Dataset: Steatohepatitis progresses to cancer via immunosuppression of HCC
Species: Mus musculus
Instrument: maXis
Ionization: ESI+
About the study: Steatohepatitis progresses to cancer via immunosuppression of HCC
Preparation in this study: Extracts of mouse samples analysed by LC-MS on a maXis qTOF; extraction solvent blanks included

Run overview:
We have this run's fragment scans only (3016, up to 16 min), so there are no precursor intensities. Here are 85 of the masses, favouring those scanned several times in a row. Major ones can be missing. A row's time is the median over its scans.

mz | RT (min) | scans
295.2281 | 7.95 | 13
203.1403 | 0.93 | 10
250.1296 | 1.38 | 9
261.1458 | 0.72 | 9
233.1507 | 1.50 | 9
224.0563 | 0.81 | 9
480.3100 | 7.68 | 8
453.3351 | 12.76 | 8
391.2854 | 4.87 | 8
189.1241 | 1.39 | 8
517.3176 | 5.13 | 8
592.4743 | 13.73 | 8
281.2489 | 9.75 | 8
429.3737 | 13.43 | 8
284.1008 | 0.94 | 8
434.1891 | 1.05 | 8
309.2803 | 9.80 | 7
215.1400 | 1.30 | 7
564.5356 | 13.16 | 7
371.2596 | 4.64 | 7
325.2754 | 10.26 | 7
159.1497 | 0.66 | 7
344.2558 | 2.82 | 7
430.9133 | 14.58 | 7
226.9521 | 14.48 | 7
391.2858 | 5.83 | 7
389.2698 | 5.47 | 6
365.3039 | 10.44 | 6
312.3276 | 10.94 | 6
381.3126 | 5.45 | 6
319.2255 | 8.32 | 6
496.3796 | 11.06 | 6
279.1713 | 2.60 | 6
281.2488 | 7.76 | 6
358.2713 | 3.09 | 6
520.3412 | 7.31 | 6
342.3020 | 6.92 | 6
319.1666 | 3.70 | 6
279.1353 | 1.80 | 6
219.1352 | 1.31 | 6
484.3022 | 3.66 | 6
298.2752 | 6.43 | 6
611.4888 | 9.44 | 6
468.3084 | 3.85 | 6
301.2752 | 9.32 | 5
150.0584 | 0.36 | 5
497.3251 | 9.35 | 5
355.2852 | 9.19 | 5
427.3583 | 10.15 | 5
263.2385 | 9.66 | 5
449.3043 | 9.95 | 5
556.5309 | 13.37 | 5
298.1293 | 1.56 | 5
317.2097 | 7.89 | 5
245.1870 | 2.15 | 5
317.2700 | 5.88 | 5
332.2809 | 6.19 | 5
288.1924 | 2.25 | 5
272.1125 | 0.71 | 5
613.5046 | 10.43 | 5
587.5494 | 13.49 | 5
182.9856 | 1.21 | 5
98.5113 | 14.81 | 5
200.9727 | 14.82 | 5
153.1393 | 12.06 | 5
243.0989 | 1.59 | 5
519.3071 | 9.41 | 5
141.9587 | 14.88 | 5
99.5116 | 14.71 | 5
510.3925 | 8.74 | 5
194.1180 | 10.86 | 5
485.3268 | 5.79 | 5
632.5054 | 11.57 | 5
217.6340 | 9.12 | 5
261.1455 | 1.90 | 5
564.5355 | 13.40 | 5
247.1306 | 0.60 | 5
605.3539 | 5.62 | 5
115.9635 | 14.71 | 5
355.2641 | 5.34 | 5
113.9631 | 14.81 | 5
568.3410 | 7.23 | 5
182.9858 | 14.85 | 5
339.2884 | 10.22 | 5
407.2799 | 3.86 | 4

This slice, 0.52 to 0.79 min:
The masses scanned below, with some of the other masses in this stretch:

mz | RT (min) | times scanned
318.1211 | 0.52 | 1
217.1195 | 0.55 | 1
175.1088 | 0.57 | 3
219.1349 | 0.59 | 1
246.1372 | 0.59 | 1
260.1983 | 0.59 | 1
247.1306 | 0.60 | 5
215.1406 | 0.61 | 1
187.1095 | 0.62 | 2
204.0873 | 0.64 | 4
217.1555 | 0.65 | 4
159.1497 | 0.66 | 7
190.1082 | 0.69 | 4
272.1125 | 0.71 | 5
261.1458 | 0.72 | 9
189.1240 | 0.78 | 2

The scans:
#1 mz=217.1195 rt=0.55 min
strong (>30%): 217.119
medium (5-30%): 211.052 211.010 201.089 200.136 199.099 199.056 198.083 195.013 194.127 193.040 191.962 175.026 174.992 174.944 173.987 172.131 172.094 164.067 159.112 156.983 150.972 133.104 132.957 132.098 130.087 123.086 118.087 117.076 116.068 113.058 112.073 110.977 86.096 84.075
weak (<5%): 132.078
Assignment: Fragments with one fitting formula: 130.087 C6H12NO2+, 118.087 C5H12NO2+, 86.096 C5H12N+. Possible markers: 86.096 (leucine or isoleucine immonium).

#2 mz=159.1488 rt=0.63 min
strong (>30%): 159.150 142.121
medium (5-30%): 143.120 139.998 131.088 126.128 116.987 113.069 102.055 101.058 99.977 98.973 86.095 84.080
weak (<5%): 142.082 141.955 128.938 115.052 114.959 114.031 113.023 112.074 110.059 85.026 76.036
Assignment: Composition C8H19N2O+; not identified further. A better scan would help confirm this.

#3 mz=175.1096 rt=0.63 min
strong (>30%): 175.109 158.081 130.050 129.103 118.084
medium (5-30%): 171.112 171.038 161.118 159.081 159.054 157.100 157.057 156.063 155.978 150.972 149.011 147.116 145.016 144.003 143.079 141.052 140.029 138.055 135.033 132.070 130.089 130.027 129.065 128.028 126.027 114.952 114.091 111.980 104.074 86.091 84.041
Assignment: Mass differences fit H2O to 157.100, CH3NO to 130.089, CH2O2 to 129.103. Fragments with one fitting formula: 158.081 C7H12NO3+, 130.050 C5H8NO3+, 129.103 C6H13N2O+.

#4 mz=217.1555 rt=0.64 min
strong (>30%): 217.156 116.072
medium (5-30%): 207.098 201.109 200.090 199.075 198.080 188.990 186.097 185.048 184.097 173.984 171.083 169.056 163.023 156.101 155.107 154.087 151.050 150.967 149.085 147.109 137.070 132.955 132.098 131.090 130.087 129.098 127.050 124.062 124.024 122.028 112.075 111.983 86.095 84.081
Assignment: Composition C10H21N2O3+; not identified further. A better scan would help confirm this.

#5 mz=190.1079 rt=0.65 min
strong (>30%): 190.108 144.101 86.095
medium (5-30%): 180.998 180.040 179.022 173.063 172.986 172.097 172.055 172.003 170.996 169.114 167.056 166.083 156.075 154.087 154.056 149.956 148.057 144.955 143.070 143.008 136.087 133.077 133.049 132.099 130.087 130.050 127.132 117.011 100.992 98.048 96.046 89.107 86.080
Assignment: Composition C8H16NO4+; not identified further.

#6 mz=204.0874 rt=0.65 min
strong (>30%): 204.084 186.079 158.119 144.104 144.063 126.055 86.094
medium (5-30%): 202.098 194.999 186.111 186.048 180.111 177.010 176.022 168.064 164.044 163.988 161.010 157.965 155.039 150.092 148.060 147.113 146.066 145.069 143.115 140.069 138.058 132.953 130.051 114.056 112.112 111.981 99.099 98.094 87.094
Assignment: Ion formula probably C8H14NO5+.

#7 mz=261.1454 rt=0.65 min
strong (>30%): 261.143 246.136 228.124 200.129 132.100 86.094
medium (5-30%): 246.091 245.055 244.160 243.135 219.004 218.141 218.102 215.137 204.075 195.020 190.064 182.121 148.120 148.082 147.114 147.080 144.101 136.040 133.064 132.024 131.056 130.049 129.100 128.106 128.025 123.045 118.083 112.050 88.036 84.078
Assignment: Composition C11H21N2O5+; not identified further. A better scan would help confirm this.

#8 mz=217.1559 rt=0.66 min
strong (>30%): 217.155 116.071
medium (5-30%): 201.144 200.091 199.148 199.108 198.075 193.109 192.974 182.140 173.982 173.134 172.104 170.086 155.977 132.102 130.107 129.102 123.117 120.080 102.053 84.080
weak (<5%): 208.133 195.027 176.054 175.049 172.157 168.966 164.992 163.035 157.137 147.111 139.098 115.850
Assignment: Composition C10H21N2O3+; not identified further. A better scan would help confirm this.

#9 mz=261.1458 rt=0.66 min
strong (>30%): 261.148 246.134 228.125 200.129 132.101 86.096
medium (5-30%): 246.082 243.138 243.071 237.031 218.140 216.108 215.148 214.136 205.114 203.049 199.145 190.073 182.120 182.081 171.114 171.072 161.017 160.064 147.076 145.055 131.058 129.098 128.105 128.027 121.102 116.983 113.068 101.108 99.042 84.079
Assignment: Composition C11H21N2O5+; not identified further. A better scan would help confirm this.

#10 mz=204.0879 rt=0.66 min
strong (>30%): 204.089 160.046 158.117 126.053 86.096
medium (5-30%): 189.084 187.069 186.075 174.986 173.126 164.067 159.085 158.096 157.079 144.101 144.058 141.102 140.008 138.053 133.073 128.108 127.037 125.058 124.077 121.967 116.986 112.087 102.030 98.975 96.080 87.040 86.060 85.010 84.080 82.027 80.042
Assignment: Composition C8H14NO5+; not identified further. A better scan would help confirm this.

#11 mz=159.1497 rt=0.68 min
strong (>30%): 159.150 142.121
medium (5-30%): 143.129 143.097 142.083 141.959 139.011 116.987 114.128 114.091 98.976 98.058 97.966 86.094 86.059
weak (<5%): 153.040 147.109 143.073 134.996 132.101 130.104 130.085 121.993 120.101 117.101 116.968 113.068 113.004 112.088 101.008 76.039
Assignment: Ion C8H19N2O+, likely [M+H]+ of C8H18N2O; structure open.

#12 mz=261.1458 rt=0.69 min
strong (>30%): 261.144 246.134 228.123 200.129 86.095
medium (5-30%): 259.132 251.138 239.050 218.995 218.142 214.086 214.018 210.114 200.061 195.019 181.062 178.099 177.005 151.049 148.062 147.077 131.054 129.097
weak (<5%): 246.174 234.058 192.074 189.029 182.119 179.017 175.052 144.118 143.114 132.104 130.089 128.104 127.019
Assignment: Composition C11H21N2O5+; not identified further. A better scan would help confirm this.

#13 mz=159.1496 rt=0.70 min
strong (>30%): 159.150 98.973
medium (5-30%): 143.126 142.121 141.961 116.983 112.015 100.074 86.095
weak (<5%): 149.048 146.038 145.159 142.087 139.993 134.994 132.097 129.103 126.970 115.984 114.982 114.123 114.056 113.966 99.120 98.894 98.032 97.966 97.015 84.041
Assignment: Ion C8H19N2O+, likely [M+H]+ of C8H18N2O; structure open.

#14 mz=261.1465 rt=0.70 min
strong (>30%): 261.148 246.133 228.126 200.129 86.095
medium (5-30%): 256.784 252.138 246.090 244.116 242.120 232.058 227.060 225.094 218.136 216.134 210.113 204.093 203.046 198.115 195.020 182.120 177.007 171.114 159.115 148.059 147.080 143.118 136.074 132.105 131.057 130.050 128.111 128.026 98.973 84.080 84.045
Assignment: Fragments with one fitting formula: 143.118 C7H15N2O+, 84.045 C4H6NO+.

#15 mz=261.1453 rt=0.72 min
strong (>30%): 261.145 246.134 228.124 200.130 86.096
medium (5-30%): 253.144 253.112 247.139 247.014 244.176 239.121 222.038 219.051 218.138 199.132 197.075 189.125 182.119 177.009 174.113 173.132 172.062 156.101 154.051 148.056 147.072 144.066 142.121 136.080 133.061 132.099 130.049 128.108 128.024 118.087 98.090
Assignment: Composition C11H21N2O5+; not identified further. A better scan would help confirm this.

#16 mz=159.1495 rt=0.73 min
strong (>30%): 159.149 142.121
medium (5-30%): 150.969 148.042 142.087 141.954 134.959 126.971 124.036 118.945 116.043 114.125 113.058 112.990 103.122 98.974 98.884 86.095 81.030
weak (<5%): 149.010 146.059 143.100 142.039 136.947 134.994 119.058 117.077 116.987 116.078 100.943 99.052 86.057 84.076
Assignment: Ion C8H19N2O+, likely [M+H]+ of C8H18N2O; structure open.

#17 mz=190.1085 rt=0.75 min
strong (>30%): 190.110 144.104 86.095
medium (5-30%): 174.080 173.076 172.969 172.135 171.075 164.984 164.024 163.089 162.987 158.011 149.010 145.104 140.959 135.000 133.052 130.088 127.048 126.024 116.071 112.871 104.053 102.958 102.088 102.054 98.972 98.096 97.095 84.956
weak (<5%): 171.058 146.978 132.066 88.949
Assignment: Mass differences fit C2H4O2 to 130.088. Fragments with one fitting formula: 132.066 C5H10NO3+, 116.071 C5H10NO2+, 98.096 C6H12N+.

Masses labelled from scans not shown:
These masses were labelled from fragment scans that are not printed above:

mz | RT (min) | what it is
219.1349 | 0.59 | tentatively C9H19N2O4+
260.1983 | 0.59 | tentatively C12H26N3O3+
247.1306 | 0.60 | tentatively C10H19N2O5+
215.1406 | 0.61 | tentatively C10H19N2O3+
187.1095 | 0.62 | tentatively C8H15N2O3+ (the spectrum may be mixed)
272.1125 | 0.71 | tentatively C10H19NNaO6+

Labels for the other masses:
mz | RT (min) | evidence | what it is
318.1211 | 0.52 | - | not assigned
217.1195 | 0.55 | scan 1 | not assigned
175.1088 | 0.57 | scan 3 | not assigned
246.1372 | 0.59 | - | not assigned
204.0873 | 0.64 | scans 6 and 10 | tentatively C8H14NO5+
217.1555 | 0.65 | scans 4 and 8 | probably C10H21N2O3+
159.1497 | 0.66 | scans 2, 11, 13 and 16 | probably C8H18N2O [M+H]+
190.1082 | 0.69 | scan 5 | probably C8H16NO4+
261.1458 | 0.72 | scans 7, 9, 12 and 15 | probably C11H21N2O5+
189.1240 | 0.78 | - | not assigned